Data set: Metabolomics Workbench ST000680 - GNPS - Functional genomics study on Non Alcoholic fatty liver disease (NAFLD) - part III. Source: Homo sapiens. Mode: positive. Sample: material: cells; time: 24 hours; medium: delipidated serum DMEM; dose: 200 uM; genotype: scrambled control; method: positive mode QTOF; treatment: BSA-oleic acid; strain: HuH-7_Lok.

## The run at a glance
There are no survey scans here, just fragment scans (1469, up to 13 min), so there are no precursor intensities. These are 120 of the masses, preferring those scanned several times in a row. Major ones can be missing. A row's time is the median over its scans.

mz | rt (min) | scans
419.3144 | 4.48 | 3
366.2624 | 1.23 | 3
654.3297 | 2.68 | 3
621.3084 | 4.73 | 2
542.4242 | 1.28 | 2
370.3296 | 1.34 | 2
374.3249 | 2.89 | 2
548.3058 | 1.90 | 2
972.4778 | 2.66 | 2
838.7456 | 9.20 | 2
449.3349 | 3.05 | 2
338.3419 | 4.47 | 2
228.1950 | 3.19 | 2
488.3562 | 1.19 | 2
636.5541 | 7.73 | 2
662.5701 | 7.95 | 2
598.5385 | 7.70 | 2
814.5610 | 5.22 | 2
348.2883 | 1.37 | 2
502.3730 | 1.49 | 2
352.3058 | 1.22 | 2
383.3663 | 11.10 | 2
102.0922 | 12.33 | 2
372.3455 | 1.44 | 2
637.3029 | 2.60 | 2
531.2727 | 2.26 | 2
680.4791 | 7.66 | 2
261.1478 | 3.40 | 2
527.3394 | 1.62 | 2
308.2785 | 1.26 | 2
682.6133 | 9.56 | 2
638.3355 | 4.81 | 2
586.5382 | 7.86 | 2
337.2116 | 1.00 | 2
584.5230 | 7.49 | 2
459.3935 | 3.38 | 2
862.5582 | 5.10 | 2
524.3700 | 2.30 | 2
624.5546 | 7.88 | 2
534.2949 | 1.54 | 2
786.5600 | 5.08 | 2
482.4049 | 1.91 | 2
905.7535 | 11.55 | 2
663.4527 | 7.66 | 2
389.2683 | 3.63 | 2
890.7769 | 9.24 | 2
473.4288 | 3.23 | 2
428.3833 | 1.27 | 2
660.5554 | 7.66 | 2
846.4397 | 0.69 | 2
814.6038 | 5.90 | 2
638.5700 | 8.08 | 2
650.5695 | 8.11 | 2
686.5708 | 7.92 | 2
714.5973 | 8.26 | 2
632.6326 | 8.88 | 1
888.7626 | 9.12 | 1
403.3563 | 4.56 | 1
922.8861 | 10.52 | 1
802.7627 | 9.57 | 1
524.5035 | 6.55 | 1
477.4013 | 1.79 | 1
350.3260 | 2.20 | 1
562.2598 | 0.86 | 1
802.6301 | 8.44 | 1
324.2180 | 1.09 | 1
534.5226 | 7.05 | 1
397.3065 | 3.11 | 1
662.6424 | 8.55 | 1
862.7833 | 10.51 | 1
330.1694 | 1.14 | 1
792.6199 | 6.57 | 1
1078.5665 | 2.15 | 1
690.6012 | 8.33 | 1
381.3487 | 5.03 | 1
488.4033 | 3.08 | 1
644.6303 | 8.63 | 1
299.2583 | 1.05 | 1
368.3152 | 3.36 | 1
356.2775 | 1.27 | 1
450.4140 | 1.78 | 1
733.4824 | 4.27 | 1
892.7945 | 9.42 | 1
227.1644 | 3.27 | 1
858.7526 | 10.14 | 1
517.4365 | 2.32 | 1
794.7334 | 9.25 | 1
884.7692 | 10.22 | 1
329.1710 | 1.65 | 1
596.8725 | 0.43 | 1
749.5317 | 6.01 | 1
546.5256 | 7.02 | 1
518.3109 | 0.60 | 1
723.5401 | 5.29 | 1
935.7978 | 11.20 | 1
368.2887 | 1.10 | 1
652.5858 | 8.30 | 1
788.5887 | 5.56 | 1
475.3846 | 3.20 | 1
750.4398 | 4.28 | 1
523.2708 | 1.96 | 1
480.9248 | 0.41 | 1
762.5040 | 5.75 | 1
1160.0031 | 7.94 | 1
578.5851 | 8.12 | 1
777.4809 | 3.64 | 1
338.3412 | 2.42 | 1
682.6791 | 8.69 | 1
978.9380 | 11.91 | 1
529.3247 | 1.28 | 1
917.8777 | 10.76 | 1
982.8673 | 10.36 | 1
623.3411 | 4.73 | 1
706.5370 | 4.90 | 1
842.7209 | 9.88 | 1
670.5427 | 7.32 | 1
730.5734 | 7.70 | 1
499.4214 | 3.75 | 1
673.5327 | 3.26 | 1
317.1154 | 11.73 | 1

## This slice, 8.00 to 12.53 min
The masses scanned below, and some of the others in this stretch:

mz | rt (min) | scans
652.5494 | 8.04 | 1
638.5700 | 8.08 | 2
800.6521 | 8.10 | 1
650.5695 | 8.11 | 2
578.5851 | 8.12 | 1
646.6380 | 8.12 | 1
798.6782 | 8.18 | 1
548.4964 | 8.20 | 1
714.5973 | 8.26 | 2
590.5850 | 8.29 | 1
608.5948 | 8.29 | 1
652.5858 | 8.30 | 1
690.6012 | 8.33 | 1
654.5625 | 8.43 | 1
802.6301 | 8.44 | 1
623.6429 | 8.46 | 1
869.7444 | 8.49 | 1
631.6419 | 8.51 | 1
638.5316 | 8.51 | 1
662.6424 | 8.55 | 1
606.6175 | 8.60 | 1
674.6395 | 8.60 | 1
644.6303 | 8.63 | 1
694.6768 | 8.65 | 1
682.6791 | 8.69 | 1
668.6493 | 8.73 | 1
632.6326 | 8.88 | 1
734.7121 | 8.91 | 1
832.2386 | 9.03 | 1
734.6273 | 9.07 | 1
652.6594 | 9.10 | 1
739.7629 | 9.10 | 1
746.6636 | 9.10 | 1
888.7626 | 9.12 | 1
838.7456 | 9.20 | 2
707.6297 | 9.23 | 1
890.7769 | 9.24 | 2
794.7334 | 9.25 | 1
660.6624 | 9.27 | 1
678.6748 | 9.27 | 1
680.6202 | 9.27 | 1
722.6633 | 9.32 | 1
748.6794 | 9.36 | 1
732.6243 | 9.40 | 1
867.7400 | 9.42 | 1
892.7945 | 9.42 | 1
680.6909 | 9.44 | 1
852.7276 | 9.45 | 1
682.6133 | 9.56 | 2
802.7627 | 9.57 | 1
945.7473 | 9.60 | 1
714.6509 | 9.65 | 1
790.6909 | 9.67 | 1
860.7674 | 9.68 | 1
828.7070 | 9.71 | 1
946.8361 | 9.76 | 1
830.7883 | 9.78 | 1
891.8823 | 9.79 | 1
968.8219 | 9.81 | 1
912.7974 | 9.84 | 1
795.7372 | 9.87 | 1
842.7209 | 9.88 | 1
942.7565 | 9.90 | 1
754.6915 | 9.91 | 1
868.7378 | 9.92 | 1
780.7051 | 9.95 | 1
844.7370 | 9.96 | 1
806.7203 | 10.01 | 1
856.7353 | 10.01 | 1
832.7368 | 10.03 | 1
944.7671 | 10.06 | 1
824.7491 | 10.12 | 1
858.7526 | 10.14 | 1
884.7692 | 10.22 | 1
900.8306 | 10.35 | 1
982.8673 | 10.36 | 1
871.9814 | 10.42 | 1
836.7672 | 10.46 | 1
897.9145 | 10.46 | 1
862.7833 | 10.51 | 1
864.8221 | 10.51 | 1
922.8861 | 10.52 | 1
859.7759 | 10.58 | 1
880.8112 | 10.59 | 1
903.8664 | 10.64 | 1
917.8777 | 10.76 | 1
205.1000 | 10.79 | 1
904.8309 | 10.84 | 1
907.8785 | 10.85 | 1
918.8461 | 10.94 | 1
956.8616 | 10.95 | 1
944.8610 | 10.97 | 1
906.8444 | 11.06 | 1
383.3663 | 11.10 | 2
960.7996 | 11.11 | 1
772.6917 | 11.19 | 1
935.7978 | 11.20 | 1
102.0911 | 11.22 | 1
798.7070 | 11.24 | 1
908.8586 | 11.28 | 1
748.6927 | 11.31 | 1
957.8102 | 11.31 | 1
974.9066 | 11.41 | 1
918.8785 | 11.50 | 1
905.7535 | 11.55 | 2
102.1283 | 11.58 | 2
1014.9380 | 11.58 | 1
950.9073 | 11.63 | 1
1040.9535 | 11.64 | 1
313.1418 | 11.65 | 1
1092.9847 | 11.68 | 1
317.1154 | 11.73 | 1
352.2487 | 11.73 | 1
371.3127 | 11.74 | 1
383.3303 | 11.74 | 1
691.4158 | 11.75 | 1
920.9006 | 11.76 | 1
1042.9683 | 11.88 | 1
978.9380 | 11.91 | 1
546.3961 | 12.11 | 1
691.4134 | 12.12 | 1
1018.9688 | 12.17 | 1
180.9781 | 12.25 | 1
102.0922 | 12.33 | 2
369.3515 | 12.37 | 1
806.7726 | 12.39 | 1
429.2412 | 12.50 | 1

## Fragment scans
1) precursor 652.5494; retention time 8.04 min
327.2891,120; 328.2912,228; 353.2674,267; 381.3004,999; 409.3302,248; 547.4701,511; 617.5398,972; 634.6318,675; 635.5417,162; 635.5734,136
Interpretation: Ion formula probably C39H74NO6+.
Peaks: 327.2891 C20H39O3+; 353.2674 C21H37O4+; 381.3004 C23H41O4+; 409.3302 C25H45O4+; 547.4701 C35H63O4+ (C4H11NO2 lost); 617.5398 C39H71NO4+•

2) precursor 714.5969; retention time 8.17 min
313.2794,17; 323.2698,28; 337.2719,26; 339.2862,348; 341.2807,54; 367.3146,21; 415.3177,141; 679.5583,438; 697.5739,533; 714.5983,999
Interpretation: Precursor loses NH3 to 697.5739, H2O + NH3 to 679.5583. Candidate ion formulas, none certain: C40H80N3O7+, score 0.82. The first would be C40H76N2O7 as [M+NH4]+. Assuming C40H80N3O7+: fragments: 697.5739 C40H77N2O7+, 679.5583 C40H75N2O6+, 415.3177 C22H43N2O5+, 341.2807 C19H37N2O3+, 323.2698 C19H35N2O2+. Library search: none.

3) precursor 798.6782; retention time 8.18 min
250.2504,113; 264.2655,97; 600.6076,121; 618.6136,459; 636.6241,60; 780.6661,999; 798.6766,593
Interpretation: Precursor loses H2O to 780.6661, C6H12O6 to 618.6136. No formula scored well. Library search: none.

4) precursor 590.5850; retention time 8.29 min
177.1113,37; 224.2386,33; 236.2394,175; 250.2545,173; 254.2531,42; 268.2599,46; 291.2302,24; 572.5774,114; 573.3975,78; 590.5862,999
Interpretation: Ion formula probably C39H76NO2+. This scan alone may not settle the call.

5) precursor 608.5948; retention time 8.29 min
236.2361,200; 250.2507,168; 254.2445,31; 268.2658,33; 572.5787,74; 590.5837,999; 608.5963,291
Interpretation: A weak lead: Cer 39:1;O2, C39H77NO3, [M+H]+.
Peaks: 236.2361 C16H30N+; 572.5787 C39H74NO+ (2 H2O lost); 590.5837 C39H76NO2+ (H2O lost); 608.5963 precursor

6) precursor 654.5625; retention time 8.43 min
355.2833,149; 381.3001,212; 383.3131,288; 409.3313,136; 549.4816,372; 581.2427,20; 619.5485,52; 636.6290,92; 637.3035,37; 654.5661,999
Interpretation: Ion formula probably C39H76NO6+. This scan alone may not settle the call.
Peaks: 355.2833 C21H39O4+; 381.3001 C23H41O4+; 383.3131 C23H43O4+; 409.3313 C25H45O4+; 654.5661 precursor

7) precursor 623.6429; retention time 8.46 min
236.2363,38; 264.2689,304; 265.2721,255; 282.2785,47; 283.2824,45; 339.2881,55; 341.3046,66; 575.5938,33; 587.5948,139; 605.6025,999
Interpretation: Ion formula probably C40H83N2O2+. This ion alone may not settle the call. Much of the strong signal is not assigned to this ion.

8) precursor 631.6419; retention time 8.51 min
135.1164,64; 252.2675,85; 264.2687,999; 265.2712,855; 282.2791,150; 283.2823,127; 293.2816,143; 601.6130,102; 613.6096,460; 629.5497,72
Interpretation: Small ions: 135.1164 C10H15+. No formula scored well. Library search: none.

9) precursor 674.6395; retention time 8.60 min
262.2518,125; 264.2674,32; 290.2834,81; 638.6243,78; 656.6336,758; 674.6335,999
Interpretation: Candidate ion formulas, none certain: C44H84NO3+, score 0.54. Assuming C44H84NO3+: peaks explained: 656.6336 C44H82NO2+, 638.6243 C44H80NO+, 290.2834 C20H36N+, 264.2674 C18H34N+, 262.2518 C18H32N+. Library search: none.

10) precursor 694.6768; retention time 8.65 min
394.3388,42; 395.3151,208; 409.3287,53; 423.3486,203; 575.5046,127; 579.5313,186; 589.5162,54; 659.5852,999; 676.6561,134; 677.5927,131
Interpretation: Likely inorganic or metal-containing ion. This scan alone may not settle the call.

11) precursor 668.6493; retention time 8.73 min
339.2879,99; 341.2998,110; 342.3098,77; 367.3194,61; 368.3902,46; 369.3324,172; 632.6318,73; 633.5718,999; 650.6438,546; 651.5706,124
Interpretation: Ion formula C42H86NO4+; adduct and structure open.

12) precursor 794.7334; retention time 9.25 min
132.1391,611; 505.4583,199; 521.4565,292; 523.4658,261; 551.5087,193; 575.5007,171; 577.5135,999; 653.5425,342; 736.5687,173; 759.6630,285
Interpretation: Small ions: 132.1391 C7H18NO+. No formula scored well. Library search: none.

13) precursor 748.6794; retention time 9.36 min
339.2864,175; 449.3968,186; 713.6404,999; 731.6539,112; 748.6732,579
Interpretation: Precursor loses NH3 to 731.6539. No formula scored well. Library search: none. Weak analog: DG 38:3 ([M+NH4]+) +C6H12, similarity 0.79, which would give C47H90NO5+.

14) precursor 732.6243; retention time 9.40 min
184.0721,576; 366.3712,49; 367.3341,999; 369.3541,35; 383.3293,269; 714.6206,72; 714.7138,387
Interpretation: Ion formula probably C42H87NO6P+.
Peaks: 184.0721 C5H15NO4P+; 366.3712 C24H48NO+; 367.3341 C27H43+; 383.3293 C27H43O+

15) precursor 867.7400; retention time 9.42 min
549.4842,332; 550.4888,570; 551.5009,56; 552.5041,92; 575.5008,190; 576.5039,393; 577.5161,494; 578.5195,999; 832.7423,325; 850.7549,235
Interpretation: Ion formula probably C56H99O6+. Much of the strong signal is not assigned to this ion.

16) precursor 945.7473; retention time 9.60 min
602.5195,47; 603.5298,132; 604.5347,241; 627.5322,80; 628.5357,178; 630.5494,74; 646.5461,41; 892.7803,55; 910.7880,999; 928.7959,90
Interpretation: Ion formula C59H102NaO7+; adduct and structure open. This ion alone may not settle the call.

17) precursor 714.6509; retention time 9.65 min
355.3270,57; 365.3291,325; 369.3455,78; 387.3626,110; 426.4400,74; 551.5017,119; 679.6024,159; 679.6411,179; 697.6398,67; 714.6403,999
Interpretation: Ion formula probably C43H86NO6+. The selected precursor is its M+2 isotope peak.

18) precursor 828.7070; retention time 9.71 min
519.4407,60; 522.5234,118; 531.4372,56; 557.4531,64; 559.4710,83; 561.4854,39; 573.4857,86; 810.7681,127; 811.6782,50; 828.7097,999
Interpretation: Ion formula C52H94NO6+; adduct and structure open.
Peaks: 519.4407 C33H59O4+; 522.5234 C34H68NO2+; 531.4372 C34H59O4+; 557.4531 C36H61O4+; 559.4710 C36H63O4+; 561.4854 C36H65O4+; 573.4857 C37H65O4+; 811.6782 C52H91O6+ (NH3 lost); 828.7097 precursor

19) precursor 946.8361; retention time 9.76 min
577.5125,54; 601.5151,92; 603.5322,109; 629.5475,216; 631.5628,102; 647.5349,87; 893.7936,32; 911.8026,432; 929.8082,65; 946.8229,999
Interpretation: Ion formula probably C59H112NO7+.
Peaks: 601.5151 C39H69O4+; 603.5322 C39H71O4+; 629.5475 C41H73O4+; 631.5628 C41H75O4+; 893.7936 C59H105O5+ (2 H2O + NH3 lost); 911.8026 C59H107O6+ (H2O + NH3 lost)

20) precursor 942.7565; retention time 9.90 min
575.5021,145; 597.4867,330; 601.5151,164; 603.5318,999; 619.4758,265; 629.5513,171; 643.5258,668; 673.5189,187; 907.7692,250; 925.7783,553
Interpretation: Lipid: TG 58:11 (C61H96O6, [M+NH4]+).
Peaks: 575.5021 C37H67O4+; 597.4867 C39H65O4+; 601.5151 C39H69O4+; 603.5318 C39H71O4+; 629.5513 C41H73O4+; 643.5258 C41H71O5+; 673.5189 C45H69O4+

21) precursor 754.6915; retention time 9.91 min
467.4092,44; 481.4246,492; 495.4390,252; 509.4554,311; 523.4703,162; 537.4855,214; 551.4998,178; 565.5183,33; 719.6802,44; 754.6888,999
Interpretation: Lipid: TG 43:0 (C46H88O6, [M+NH4]+). Only the total of carbons and double bonds is known.
Peaks: 467.4092 C29H55O4+; 481.4246 C30H57O4+; 495.4390 C31H59O4+; 509.4554 C32H61O4+; 523.4703 C33H63O4+; 537.4855 C34H65O4+; 551.4998 C35H67O4+; 565.5183 C36H69O4+ (C10H23NO2 lost); 754.6888 precursor

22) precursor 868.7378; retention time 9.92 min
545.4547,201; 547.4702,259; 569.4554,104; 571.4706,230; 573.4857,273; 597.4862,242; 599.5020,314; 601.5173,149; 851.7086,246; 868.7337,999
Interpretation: Level 3: TG 52:6 | C55H94O6 | [M+NH4]+.
Peaks: 545.4547 C35H61O4+; 547.4702 C35H63O4+; 569.4554 C37H61O4+; 571.4706 C37H63O4+; 573.4857 C37H65O4+; 597.4862 C39H65O4+; 599.5020 C39H67O4+; 601.5173 C39H69O4+; 851.7086 C55H95O6+ (NH3 lost); 868.7337 precursor

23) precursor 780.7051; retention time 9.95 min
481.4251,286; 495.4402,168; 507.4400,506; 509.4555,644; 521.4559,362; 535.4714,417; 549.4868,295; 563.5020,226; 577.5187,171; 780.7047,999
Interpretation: Lipid: TG 45:1 (C48H90O6, [M+NH4]+). Only the total of carbons and double bonds is known.
Peaks: 481.4251 C30H57O4+; 495.4402 C31H59O4+; 507.4400 C32H59O4+; 509.4555 C32H61O4+; 521.4559 C33H61O4+; 535.4714 C34H63O4+; 549.4868 C35H65O4+; 563.5020 C36H67O4+; 577.5187 C37H69O4+; 780.7047 precursor

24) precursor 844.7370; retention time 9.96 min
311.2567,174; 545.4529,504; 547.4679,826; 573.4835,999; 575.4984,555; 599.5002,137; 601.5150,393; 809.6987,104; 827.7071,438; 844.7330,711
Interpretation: Lipid: TG 50:4 (C53H94O6, [M+NH4]+).
Peaks: 311.2567 C19H35O3+; 545.4529 C35H61O4+; 599.5002 C39H67O4+; 601.5150 C39H69O4+; 809.6987 C53H93O5+ (H2O + NH3 lost); 827.7071 C53H95O6+ (NH3 lost); 844.7330 precursor

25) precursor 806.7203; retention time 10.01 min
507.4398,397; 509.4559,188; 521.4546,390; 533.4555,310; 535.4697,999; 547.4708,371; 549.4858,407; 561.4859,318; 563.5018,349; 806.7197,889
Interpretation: [M+NH4]+ of TG 47:2, C50H92O6 (rule-based lipid annotation).
Peaks: 507.4398 C32H59O4+; 509.4559 C32H61O4+; 521.4546 C33H61O4+; 533.4555 C34H61O4+; 535.4697 C34H63O4+; 547.4708 C35H63O4+; 549.4858 C35H65O4+; 561.4859 C36H65O4+; 563.5018 C36H67O4+; 806.7197 precursor

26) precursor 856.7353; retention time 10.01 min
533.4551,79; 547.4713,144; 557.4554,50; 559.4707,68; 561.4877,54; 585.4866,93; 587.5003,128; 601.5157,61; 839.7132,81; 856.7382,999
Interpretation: Level 3: TG 51:5 | C54H94O6 | [M+NH4]+.
Peaks: 533.4551 C34H61O4+; 547.4713 C35H63O4+; 557.4554 C36H61O4+; 559.4707 C36H63O4+; 561.4877 C36H65O4+; 585.4866 C38H65O4+; 587.5003 C38H67O4+; 601.5157 C39H69O4+; 839.7132 C54H95O6+ (NH3 lost); 856.7382 precursor

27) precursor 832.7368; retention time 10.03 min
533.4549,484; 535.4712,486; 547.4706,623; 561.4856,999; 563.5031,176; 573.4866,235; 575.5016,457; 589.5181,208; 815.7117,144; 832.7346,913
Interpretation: [M+NH4]+ of TG 49:3, C52H94O6 (rule-based lipid annotation).
Peaks: 533.4549 C34H61O4+; 535.4712 C34H63O4+; 547.4706 C35H63O4+; 561.4856 C36H65O4+; 563.5031 C36H67O4+; 573.4866 C37H65O4+; 575.5016 C37H67O4+; 589.5181 C38H69O4+; 815.7117 C52H95O6+ (NH3 lost); 832.7346 precursor

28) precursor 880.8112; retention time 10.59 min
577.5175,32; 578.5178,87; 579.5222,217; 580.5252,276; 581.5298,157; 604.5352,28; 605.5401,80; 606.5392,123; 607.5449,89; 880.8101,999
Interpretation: Ion formula probably C55H108NO6+. The selected precursor is its M+2 isotope peak.

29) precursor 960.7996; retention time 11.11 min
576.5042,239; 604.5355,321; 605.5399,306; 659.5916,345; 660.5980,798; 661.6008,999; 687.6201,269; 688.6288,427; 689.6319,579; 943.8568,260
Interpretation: Ion formula probably C62H106NO6+.

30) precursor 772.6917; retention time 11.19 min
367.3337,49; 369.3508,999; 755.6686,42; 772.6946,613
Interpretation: Ion formula C53H90NO2+; adduct and structure open.
Peaks: 367.3337 C27H43+; 369.3508 C27H45+; 755.6686 C53H87O2+ (NH3 lost); 772.6946 precursor

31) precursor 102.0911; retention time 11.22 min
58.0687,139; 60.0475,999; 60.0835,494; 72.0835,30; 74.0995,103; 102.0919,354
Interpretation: Ion formula probably C5H12NO+.

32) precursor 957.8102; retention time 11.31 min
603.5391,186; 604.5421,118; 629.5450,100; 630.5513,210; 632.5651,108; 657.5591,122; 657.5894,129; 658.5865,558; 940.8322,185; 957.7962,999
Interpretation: Likely formula C60H108O8 ([M+H]+, ion C60H109O8+).

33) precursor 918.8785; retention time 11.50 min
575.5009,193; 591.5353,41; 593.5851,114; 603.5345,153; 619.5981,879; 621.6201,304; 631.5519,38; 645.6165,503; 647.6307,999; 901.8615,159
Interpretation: Ion formula probably C59H116NO5+.
Peaks: 591.5353 C38H71O4+; 593.5851 C39H77O3+; 621.6201 C41H81O3+; 645.6165 C43H81O3+; 647.6307 C43H83O3+; 901.8615 C59H113O5+ (NH3 lost)

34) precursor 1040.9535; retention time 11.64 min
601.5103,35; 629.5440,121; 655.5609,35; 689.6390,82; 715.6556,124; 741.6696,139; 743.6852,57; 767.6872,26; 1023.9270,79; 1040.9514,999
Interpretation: Precursor loses NH3 to 1023.9270. No formula scored well. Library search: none.

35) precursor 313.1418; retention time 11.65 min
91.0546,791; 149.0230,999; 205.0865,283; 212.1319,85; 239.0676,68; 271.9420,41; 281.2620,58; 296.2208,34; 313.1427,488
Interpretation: Ion formula probably C19H21O4+. This spectrum alone may not be enough to confirm it.
Peaks: 91.0546 C7H7+; 149.0230 C8H5O3+ (C11H16O lost); 205.0865 C12H13O3+ (C7H8O lost); 313.1427 precursor
Candidates for C19H20O4 [M+H]+, with the chance of each: Benzyl butyl phthalate, CCCCOC(=O)c1ccccc1C(=O)OCc1ccccc1: 48%; not listed: 52%

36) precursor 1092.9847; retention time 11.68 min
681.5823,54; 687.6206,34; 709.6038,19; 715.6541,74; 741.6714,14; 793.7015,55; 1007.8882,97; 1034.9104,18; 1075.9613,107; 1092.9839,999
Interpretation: Ion formula C71H130NO6+; adduct and structure open.
Peaks: 681.5823 C45H77O4+; 709.6038 C46H79NO4+•; 741.6714 C49H89O4+; 793.7015 C53H93O4+; 1007.8882 C65H117NO6+•; 1034.9104 C67H120NO6+ (C4H10 lost); 1075.9613 C71H127O6+ (NH3 lost); 1092.9839 precursor

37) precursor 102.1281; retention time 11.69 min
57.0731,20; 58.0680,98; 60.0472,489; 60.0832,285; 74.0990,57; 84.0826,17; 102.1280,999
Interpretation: Ion formula probably C6H16N+. May be an in-source fragment.

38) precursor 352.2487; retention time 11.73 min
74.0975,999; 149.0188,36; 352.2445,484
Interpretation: Ion formula C20H34NO4+; adduct and structure open. This scan alone may not settle the call.

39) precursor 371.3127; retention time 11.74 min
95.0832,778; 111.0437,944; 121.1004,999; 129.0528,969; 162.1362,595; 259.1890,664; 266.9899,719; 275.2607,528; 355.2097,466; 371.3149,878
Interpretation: Ion formula probably C22H43O4+. This scan alone may not settle the call.

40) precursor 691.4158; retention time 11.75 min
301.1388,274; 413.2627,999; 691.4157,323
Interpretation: Ion formula probably C40H60NaO8+. This scan alone may not settle the call.

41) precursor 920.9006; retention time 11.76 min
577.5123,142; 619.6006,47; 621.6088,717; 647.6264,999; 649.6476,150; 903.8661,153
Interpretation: No formula scored well. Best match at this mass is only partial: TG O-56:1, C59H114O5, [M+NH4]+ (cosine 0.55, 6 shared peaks).

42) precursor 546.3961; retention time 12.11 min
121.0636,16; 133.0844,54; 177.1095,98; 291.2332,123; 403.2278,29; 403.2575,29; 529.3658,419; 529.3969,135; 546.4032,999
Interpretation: Ion formula probably C29H56NO8+.

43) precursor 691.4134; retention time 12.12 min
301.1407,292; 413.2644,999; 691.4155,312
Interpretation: Ion formula C40H60NaO8+; adduct and structure open. This scan alone may not settle the call.
Peaks: 301.1407 C16H22NaO4+; 413.2644 C24H38NaO4+; 691.4155 precursor

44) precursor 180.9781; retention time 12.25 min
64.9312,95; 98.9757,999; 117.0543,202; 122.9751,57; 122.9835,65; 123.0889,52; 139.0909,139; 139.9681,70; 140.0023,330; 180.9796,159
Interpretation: Likely inorganic or metal-containing ion.

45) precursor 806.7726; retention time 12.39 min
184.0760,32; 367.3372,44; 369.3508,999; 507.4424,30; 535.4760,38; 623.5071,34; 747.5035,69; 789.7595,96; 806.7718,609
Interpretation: A weak lead: CE 28:2, C55H96O2, [M+NH4]+.
Peaks: 367.3372 C27H43+; 369.3508 C27H45+; 806.7718 precursor

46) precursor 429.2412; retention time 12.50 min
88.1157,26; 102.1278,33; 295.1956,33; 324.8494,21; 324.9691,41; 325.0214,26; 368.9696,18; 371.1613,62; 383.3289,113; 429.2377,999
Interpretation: Small ions: 102.1278 C6H16N+. No formula scored well. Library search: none.

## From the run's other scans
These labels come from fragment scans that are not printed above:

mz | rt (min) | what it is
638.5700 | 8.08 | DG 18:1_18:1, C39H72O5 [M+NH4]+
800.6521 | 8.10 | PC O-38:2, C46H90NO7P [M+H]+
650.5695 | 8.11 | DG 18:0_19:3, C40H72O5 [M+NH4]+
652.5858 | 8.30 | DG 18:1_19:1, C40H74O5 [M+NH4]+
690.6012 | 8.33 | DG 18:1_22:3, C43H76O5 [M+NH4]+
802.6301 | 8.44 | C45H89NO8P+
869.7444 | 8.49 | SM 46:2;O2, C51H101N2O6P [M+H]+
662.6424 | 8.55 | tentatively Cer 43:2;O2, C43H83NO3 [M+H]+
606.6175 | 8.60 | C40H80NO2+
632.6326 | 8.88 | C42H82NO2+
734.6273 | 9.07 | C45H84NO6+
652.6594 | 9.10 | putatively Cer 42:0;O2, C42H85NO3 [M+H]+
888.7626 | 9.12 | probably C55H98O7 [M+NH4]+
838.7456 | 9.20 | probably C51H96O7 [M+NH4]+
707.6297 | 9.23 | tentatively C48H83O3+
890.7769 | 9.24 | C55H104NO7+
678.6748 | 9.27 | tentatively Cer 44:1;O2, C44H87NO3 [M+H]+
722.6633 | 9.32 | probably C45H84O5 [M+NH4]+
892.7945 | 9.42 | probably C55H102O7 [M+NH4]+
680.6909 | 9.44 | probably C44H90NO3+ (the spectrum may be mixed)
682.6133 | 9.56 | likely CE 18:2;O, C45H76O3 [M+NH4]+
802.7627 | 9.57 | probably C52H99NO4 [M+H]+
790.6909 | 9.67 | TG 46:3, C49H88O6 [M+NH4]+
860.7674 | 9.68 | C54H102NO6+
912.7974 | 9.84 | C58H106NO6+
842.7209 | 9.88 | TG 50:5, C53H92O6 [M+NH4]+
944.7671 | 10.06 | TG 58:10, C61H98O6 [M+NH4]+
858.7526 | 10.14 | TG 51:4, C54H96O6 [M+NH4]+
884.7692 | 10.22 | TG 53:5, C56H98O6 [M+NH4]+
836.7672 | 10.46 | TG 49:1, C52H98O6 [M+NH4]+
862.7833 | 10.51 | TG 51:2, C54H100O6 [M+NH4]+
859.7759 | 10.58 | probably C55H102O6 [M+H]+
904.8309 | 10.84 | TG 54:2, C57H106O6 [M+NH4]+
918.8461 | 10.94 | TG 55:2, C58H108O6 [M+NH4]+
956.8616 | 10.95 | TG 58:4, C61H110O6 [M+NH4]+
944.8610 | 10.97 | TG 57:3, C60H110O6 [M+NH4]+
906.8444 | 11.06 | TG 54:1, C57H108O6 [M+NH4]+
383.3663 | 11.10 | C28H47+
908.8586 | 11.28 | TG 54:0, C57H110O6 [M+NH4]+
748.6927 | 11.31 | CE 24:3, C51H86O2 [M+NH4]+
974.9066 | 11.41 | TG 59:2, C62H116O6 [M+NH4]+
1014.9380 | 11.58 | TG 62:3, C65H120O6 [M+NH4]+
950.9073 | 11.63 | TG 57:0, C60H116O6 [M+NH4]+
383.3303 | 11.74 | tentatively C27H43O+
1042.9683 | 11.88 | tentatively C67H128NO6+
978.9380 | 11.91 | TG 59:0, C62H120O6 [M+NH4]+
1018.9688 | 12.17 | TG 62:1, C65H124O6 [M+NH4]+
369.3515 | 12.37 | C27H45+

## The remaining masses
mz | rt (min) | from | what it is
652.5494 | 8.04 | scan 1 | tentatively C39H74NO6+
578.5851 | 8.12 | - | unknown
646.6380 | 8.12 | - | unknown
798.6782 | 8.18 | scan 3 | unknown
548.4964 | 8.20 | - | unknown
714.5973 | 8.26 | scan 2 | unknown
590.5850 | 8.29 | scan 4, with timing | probably [M+H-H2O]+ of the molecule that gives 608.5948 (tentatively Cer 39:1;O2)
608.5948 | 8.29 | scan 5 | tentatively Cer 39:1;O2, C39H77NO3 [M+H]+
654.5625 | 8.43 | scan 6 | tentatively C39H76NO6+
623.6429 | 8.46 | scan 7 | tentatively C40H83N2O2+ (the spectrum may be mixed)
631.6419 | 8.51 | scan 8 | unknown
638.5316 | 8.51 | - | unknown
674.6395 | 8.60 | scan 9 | unknown
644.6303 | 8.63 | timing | probably [M+H-H2O]+ of the molecule that gives 662.6424 (tentatively Cer 43:2;O2)
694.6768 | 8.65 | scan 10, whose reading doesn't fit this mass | unknown
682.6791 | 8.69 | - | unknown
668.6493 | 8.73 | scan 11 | probably C42H86NO4+
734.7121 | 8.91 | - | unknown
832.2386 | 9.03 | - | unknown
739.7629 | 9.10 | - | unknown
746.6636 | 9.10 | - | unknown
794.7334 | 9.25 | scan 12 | unknown
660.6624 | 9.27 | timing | probably [M+H-H2O]+ of the molecule that gives 678.6748 (tentatively Cer 44:1;O2)
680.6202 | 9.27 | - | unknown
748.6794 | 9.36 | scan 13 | unknown
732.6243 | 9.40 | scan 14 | tentatively C42H87NO6P+
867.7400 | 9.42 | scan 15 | tentatively C56H99O6+ (the spectrum may be mixed)
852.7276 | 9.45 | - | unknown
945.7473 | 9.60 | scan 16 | probably C59H102NaO7+
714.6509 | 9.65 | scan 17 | perhaps an isotope peak of C43H86NO6+
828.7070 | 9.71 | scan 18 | C52H94NO6+
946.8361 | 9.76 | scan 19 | tentatively C59H112NO7+
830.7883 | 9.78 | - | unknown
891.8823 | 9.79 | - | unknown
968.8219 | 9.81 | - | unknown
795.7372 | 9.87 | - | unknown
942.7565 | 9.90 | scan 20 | TG 58:11, C61H96O6 [M+NH4]+
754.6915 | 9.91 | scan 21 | TG 43:0, C46H88O6 [M+NH4]+
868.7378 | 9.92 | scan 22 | TG 52:6, C55H94O6 [M+NH4]+
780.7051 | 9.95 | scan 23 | TG 45:1, C48H90O6 [M+NH4]+
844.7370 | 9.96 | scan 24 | TG 50:4, C53H94O6 [M+NH4]+
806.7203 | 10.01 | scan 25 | TG 47:2, C50H92O6 [M+NH4]+
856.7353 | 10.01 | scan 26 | TG 51:5, C54H94O6 [M+NH4]+
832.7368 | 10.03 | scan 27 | TG 49:3, C52H94O6 [M+NH4]+
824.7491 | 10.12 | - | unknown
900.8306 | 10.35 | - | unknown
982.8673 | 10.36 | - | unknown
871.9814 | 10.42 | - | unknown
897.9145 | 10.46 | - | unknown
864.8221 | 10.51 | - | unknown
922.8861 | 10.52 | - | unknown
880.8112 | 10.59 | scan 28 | perhaps an isotope peak of C55H108NO6+
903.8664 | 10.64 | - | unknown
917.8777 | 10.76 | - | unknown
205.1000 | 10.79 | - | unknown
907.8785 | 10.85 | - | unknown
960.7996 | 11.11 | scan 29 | tentatively C62H106NO6+
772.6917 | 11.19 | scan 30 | C53H90NO2+
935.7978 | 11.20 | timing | probably [M+2Na-H]+ of the molecule that gives 908.8586 (TG 54:0)
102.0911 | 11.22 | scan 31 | tentatively C5H12NO+
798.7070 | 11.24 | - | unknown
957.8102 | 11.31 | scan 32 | probably C60H108O8 [M+H]+
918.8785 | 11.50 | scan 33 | tentatively C59H116NO5+
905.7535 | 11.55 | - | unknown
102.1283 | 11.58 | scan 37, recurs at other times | tentatively C6H16N+ (perhaps background, or a peak's tail)
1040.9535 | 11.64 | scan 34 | unknown
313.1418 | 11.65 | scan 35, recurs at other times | tentatively C19H21O4+ (perhaps background, or a peak's tail)
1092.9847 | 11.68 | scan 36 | C71H130NO6+
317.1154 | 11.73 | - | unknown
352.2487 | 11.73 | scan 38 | probably C20H34NO4+
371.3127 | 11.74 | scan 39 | tentatively C22H43O4+
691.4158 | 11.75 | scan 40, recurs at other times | tentatively C40H60NaO8+ (perhaps background, or a peak's tail)
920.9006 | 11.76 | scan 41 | unknown
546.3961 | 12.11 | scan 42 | tentatively C29H56NO8+
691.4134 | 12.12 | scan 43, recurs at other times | probably C40H60NaO8+ (perhaps background, or a peak's tail)
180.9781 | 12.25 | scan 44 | probably an inorganic or metal-containing ion
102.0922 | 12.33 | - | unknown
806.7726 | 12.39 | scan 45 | tentatively CE 28:2, C55H96O2 [M+NH4]+
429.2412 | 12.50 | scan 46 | unknown

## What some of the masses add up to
- At 8.29 min, 2 masses probably come from one molecule, tentatively Cer 39:1;O2 (C39H77NO3): 608.5948 [M+H]+ and 590.5850 [M+H-H2O]+.
- At 8.55 min, 2 masses probably come from one molecule, tentatively Cer 43:2;O2 (C43H83NO3): 662.6424 [M+H]+ and 644.6303 [M+H-H2O]+.
- At 9.27 min, 2 masses probably come from one molecule, tentatively Cer 44:1;O2 (C44H87NO3): 678.6748 [M+H]+ and 660.6624 [M+H-H2O]+.
- At 11.28 min, 2 masses probably come from one molecule, TG 54:0 (C57H110O6): 908.8586 [M+NH4]+ and 935.7978 [M+2Na-H]+.